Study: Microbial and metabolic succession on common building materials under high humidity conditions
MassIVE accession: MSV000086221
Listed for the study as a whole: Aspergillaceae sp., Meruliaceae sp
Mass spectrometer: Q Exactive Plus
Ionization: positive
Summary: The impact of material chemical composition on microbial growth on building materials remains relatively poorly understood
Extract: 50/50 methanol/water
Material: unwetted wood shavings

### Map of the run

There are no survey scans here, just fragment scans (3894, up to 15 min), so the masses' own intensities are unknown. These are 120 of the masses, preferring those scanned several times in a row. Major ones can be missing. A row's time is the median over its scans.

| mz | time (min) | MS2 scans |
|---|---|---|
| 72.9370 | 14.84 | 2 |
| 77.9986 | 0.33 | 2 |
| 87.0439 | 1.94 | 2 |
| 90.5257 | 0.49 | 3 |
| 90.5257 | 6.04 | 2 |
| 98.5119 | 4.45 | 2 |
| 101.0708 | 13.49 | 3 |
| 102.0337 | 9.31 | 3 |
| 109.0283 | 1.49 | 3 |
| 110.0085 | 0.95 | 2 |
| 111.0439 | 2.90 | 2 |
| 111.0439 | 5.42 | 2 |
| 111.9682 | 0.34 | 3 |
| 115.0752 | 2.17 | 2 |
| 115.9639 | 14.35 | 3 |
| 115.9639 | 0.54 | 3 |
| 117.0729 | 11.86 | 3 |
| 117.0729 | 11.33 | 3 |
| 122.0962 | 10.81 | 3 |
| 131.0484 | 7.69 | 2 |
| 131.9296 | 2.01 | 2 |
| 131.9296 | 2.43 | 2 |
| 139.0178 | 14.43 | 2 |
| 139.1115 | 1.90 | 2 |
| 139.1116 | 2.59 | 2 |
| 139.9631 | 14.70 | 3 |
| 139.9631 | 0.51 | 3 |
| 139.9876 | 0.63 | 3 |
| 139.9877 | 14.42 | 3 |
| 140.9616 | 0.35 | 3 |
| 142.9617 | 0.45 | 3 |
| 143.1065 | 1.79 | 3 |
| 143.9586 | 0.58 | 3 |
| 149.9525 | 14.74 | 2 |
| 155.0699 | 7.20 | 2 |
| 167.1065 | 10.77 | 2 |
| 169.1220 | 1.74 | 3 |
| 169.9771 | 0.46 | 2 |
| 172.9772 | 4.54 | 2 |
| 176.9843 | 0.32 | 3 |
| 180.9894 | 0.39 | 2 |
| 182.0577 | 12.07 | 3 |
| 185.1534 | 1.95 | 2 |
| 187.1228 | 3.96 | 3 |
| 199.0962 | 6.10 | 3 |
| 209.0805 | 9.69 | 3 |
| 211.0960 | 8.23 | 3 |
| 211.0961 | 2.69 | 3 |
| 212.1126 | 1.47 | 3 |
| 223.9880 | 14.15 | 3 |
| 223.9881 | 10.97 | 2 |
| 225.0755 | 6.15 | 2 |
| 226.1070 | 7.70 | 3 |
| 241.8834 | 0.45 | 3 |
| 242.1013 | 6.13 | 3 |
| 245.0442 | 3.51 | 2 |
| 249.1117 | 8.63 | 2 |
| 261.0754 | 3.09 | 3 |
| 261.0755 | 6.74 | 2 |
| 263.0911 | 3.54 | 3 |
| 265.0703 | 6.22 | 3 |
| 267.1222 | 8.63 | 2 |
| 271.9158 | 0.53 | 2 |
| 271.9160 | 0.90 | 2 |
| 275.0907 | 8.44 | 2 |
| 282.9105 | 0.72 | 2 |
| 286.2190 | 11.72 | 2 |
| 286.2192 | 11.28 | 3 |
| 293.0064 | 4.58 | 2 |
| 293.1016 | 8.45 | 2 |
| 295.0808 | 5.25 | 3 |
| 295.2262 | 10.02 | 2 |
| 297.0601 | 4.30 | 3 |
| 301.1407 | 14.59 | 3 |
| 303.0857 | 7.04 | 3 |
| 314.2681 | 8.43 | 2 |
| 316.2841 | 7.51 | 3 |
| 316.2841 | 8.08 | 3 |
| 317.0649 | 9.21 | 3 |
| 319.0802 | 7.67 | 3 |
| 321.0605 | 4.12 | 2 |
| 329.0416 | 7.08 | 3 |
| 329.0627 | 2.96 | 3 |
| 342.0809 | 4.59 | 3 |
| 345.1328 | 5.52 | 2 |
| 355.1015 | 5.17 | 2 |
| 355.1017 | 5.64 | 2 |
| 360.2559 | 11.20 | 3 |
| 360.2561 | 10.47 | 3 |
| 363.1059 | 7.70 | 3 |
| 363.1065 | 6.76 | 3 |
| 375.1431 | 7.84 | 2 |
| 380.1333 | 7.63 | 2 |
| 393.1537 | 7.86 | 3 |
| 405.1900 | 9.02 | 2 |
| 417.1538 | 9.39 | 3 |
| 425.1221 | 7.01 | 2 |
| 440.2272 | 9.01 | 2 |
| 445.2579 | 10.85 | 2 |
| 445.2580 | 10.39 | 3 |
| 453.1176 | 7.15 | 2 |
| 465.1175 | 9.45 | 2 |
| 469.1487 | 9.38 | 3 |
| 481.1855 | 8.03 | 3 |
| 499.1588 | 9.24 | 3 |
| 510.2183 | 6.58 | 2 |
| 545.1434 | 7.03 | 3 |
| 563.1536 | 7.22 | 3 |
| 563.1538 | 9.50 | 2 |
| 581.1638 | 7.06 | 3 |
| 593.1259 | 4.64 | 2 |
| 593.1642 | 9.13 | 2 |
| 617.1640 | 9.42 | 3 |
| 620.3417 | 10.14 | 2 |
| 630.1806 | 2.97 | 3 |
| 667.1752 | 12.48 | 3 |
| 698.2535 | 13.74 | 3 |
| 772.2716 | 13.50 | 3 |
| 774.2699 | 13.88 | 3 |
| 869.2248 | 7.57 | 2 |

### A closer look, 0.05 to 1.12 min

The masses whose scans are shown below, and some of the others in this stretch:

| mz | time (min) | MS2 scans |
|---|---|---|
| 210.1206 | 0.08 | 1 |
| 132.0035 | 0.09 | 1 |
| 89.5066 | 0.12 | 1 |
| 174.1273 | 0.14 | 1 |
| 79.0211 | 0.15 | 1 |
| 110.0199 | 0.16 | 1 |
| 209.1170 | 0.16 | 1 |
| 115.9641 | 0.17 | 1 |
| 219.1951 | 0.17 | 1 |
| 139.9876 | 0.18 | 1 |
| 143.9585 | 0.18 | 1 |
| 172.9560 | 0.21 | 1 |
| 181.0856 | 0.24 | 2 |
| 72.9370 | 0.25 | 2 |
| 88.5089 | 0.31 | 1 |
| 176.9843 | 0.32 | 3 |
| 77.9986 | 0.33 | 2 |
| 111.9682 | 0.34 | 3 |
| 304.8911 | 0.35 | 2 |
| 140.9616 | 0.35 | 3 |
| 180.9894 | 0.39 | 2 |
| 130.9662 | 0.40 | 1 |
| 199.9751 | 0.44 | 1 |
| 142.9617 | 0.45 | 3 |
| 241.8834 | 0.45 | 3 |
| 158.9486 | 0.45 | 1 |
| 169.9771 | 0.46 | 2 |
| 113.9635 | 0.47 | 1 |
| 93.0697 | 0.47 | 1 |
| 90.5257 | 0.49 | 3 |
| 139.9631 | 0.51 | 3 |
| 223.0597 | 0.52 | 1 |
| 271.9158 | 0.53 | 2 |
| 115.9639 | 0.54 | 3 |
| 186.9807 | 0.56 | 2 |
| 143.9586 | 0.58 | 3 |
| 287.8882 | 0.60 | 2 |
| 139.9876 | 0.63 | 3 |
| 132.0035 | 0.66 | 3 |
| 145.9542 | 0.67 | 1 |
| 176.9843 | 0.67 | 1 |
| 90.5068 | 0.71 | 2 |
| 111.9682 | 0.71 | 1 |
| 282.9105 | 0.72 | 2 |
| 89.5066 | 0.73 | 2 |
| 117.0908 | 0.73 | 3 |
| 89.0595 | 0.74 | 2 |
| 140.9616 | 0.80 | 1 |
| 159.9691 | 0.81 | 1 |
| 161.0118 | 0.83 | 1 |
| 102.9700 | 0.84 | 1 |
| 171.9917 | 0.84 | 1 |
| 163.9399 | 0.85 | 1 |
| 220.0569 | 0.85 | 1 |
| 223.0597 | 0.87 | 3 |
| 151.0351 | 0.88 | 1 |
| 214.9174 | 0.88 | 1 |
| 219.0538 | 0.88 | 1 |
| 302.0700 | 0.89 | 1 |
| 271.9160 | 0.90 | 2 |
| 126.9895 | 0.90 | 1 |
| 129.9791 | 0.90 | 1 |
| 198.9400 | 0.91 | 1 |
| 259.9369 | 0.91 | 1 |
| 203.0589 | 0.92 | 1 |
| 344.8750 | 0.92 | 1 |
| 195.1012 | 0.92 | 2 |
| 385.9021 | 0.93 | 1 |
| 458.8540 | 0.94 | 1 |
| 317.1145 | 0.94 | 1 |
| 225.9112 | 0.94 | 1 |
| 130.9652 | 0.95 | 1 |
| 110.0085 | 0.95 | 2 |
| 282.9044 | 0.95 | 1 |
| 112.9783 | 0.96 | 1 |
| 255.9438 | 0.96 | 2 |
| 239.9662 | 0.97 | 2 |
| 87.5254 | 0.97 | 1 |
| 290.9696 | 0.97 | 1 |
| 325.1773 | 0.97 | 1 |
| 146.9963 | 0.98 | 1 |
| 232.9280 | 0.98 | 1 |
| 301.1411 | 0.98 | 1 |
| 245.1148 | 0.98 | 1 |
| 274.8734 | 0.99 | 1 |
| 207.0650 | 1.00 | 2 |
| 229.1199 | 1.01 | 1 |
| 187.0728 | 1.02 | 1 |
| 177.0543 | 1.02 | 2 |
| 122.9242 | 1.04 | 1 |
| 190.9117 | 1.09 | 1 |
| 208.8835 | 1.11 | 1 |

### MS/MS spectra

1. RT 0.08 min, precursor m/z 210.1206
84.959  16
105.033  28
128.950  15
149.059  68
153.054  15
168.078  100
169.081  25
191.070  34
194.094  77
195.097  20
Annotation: Ion C12H17O3+, likely [M+H]+ of C12H16O3; structure open. What was isolated is the M+1 isotope of that ion.

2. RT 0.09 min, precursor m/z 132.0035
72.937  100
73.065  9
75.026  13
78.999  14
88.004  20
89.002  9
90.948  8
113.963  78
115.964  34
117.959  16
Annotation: Not annotated.

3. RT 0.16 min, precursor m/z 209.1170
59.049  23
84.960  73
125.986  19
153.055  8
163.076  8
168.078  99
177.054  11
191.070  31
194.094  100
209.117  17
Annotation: Ion C12H17O3+, likely [M+H]+ of C12H16O3; structure open.
Ranked candidates for C12H16O3 [M+H]+:
Elemicin, C=CCc1cc(OC)c(OC)c(OC)c1 (0.30)
gamma-Asarone, C=CCc1cc(OC)c(OC)cc1OC (0.22)
other (0.48)
Assigned peaks:
209.117 = precursor
194.094 = C11H14O3+•
168.078 = C9H12O3+•
163.076 = C10H11O2+
153.055 = C8H9O3+
59.049 = C3H7O+

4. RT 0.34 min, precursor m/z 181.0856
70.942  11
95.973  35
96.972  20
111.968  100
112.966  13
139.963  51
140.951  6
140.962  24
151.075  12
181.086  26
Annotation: Ion formula probably C10H13O3+. Another ion of the same compound would help confirm this. Some main peaks are unassigned, so the spectrum may be mixed.

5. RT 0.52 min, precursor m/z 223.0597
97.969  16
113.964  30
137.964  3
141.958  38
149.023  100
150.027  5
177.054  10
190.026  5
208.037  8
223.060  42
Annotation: Ion C11H11O5+, likely [M+H]+ of C11H10O5; structure open.
Ranked candidates for C11H10O5 [M+H]+:
ethyl 2-(1,3-benzodioxol-5-yl)-2-oxoacetate, CCOC(=O)C(=O)c1ccc2c(c1)OCO2 (0.04)
2-(2-oxopropoxycarbonyl)benzoic acid, CC(=O)COC(=O)c1ccccc1C(=O)O (0.04)
2-(oxiran-2-ylmethoxycarbonyl)benzoic acid, O=C(O)c1ccccc1C(=O)OCC1CO1 (0.04)
other (0.88)
Assigned peaks:
223.060 = precursor
177.054 = C10H9O3+
149.023 = C8H5O3+

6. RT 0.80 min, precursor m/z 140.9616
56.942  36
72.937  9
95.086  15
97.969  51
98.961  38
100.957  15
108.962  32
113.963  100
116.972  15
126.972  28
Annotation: Likely inorganic or metal-containing ion.

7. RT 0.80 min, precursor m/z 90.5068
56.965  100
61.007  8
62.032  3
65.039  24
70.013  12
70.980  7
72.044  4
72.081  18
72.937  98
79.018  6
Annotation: Unknown.

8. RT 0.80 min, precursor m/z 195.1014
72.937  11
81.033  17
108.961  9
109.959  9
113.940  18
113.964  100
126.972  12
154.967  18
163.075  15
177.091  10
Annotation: Ion C11H15O3+, likely [M+H]+ of C11H14O3; structure open. Some main peaks are unassigned, so the spectrum may be mixed.

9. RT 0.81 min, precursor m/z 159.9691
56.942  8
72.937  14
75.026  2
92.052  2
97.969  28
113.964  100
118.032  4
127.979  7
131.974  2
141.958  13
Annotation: Likely inorganic or metal-containing ion.

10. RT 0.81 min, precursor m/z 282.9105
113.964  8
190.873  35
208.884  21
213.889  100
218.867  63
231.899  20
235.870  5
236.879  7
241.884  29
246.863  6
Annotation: Likely inorganic or metal-containing ion.

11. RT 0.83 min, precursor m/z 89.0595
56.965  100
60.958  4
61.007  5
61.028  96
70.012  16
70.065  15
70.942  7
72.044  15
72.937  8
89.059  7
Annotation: Neutral losses: C2H4 to 61.028. By mass alone: 61.028 C2H5O2+.

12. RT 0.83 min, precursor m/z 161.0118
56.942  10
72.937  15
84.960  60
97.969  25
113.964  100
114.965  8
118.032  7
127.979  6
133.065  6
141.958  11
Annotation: Likely inorganic or metal-containing ion.

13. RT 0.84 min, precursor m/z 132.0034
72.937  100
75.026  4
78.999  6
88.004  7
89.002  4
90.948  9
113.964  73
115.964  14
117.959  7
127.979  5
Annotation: Likely inorganic or metal-containing ion. A better scan would help confirm this.

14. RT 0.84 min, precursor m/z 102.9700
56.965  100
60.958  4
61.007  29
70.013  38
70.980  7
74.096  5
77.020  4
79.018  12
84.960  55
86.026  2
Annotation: Neutral losses: H2O to 84.960, CH2O2 to 56.965.

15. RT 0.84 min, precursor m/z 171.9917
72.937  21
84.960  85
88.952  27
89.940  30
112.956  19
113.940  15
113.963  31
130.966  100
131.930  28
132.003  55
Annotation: Likely inorganic or metal-containing ion.

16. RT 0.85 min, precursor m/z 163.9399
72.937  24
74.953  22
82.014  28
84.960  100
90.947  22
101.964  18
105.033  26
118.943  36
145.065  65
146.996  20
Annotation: Unassigned.

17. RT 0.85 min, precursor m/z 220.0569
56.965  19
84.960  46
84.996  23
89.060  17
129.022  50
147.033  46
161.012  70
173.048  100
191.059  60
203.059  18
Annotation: By mass alone: 89.060 C4H9O2+. Possible markers: 89.060 (polyethylene glycol unit).

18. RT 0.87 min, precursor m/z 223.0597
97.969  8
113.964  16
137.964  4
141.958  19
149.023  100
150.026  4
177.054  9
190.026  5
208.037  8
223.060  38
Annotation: Ion C11H11O5+, likely [M+H]+ of C11H10O5; structure open.
Ranked candidates for C11H10O5 [M+H]+:
ethyl 2-(1,3-benzodioxol-5-yl)-2-oxoacetate, CCOC(=O)C(=O)c1ccc2c(c1)OCO2 (0.05)
2-(2-oxopropoxycarbonyl)benzoic acid, CC(=O)COC(=O)c1ccccc1C(=O)O (0.04)
2-(oxiran-2-ylmethoxycarbonyl)benzoic acid, O=C(O)c1ccccc1C(=O)OCC1CO1 (0.03)
other (0.88)
Assigned peaks:
223.060 = precursor
177.054 = C10H9O3+
149.023 = C8H5O3+

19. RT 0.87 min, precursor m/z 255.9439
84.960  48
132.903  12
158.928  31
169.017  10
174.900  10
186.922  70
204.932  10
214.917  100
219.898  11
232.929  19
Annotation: Likely inorganic or metal-containing ion.

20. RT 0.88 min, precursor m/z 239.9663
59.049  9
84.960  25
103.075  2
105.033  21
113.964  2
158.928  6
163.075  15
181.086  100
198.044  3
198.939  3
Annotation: Likely inorganic or metal-containing ion. A better scan would help confirm this.

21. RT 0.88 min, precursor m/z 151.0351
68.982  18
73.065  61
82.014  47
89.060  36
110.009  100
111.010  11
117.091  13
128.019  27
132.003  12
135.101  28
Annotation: No confident match or formula.

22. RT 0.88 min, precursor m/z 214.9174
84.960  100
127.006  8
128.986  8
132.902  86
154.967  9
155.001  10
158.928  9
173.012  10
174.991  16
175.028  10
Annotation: Likely inorganic or metal-containing ion.

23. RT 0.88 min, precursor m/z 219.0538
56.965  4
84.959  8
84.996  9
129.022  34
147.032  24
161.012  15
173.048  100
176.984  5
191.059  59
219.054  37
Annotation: Likely calcium adduct ion: CaC8H14NO2Na+.

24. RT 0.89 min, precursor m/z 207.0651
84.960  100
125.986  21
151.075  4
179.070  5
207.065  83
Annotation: Ion C11H11O4+, likely [M+H]+ of C11H10O4; structure open. Some main peaks are unassigned, so the spectrum may be mixed.

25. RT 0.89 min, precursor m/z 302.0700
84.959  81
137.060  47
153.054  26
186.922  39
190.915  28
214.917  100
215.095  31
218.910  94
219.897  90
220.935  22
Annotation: By mass alone: 153.054 C8H9O3+, 137.060 C8H9O2+.

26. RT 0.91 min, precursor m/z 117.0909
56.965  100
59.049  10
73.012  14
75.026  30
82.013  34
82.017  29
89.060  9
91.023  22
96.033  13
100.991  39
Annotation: Ion C6H13O2+, likely [M+H]+ of C6H12O2; structure open. Some main peaks are unassigned, so the spectrum may be mixed.

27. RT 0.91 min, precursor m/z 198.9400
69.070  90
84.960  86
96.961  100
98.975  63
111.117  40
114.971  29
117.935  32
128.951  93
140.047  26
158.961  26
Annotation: Unknown.

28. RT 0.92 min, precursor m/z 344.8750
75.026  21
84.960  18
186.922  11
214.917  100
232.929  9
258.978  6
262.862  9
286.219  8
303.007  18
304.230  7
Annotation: Likely inorganic or metal-containing ion.

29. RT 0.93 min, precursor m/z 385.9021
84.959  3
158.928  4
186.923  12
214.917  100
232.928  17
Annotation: Likely inorganic or metal-containing ion.

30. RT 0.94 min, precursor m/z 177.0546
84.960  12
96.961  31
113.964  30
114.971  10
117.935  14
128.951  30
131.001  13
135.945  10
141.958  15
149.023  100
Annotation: Tentatively Monoethyl phthalate, CCOC(=O)c1ccccc1C(=O)O (C10H10O4, [M+H-H2O]+). Some main peaks are unassigned, so the spectrum may be mixed.

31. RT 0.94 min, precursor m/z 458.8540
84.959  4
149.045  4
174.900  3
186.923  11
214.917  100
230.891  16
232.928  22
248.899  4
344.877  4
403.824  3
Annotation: Likely inorganic or metal-containing ion.

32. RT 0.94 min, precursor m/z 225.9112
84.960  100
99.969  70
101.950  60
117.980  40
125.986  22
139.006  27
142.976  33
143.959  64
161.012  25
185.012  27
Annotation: Likely inorganic or metal-containing ion.

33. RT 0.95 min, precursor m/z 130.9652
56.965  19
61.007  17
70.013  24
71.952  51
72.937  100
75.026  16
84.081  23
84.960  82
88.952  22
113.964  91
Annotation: Likely calcium adduct ion: CaC3H2NONa+.

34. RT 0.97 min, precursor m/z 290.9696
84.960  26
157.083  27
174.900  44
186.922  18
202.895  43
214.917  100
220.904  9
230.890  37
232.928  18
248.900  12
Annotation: Likely inorganic or metal-containing ion.

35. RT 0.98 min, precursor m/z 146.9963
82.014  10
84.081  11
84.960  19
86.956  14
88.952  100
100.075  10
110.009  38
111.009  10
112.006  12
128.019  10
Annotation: Unassigned.

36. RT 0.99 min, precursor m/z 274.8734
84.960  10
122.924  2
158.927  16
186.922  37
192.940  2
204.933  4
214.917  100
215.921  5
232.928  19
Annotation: Likely inorganic or metal-containing ion.

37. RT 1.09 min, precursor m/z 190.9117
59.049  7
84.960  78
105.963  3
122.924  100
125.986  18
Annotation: Likely inorganic or metal-containing ion.

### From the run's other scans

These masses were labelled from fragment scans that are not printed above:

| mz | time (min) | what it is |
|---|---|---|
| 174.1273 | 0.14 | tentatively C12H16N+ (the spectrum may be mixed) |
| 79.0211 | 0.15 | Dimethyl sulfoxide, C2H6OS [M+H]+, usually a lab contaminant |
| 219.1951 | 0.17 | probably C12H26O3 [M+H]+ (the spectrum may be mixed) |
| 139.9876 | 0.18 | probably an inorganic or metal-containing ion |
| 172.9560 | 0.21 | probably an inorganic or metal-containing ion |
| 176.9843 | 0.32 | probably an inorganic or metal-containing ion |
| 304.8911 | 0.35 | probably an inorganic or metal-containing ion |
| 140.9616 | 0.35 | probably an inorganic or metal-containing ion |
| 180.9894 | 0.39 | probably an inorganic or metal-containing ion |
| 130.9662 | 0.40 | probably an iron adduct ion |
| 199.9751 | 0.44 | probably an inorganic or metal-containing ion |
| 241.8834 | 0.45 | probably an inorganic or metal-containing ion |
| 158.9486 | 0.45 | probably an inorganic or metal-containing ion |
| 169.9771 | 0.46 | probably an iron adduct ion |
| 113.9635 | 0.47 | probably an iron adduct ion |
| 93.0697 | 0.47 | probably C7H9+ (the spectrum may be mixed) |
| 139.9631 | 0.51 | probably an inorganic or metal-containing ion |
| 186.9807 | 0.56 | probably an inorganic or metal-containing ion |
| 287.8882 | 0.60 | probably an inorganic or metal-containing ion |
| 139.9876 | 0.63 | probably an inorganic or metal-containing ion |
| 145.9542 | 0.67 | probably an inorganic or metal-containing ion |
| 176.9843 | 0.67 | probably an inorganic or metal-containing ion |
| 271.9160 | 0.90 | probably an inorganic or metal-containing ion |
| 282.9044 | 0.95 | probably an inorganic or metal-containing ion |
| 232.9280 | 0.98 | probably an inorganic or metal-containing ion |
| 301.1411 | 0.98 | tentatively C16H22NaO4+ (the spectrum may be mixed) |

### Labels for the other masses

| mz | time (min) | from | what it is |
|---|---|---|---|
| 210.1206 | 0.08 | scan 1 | perhaps an isotope peak of C12H17O3+ |
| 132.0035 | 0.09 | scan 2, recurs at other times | not assigned (perhaps background, or a peak's tail) |
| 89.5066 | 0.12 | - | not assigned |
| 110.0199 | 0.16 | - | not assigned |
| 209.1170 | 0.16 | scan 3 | probably C12H16O3 [M+H]+ |
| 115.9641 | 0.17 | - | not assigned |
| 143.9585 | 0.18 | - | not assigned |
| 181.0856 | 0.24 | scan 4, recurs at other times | tentatively C10H13O3+ (the spectrum may be mixed) (perhaps background, or a peak's tail) |
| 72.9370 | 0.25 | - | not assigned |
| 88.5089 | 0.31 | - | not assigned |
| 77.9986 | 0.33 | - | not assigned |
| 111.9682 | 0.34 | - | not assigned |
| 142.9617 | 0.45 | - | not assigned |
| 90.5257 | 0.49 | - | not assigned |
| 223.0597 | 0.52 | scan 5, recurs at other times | probably C11H10O5 [M+H]+ (perhaps background, or a peak's tail) |
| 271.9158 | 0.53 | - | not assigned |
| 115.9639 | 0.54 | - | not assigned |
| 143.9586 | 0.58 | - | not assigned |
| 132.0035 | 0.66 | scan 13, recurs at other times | probably an inorganic or metal-containing ion (perhaps background, or a peak's tail) |
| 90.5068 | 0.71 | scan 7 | not assigned |
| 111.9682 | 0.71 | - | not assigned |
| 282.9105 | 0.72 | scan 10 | probably an inorganic or metal-containing ion |
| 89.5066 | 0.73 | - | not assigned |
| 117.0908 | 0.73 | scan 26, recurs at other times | probably C6H12O2 [M+H]+ (the spectrum may be mixed) (perhaps background, or a peak's tail) |
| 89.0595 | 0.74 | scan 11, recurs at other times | not assigned (perhaps background, or a peak's tail) |
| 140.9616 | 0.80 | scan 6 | probably an inorganic or metal-containing ion |
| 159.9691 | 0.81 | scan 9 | probably an inorganic or metal-containing ion |
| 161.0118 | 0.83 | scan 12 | probably an inorganic or metal-containing ion |
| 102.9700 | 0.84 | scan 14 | not assigned |
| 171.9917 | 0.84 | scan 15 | probably an inorganic or metal-containing ion |
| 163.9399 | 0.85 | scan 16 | not assigned |
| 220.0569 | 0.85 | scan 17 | not assigned |
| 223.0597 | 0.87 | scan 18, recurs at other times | probably C11H10O5 [M+H]+ (perhaps background, or a peak's tail) |
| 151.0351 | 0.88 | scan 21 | not assigned |
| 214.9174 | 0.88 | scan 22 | probably an inorganic or metal-containing ion |
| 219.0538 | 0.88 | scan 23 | probably a calcium adduct ion |
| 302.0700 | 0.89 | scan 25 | not assigned |
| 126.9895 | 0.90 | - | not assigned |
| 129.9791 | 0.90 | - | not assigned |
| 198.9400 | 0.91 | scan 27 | not assigned |
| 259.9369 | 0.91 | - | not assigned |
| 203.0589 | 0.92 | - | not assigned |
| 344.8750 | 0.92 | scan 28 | probably an inorganic or metal-containing ion |
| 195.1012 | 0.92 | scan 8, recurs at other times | probably C11H14O3 [M+H]+ (the spectrum may be mixed) (perhaps background, or a peak's tail) |
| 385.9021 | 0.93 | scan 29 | probably an inorganic or metal-containing ion |
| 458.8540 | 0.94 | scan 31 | probably an inorganic or metal-containing ion |
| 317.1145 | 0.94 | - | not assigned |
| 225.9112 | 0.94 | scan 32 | probably an inorganic or metal-containing ion |
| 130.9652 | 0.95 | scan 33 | probably a calcium adduct ion |
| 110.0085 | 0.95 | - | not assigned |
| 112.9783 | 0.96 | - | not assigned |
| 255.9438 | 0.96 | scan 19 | probably an inorganic or metal-containing ion |
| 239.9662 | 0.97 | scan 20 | probably an inorganic or metal-containing ion |
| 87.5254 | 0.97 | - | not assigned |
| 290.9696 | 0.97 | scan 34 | probably an inorganic or metal-containing ion |
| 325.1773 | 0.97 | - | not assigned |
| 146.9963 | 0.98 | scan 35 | not assigned |
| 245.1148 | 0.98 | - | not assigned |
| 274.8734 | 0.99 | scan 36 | probably an inorganic or metal-containing ion |
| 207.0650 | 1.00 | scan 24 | probably C11H10O4 [M+H]+ (the spectrum may be mixed) |
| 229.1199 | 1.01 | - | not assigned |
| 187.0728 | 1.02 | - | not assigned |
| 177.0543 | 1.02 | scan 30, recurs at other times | tentatively Monoethyl phthalate, C10H10O4 [M+H-H2O]+ (the spectrum may be mixed), usually a lab contaminant (perhaps background, or a peak's tail) |
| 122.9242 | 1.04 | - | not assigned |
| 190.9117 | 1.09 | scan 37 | probably an inorganic or metal-containing ion |
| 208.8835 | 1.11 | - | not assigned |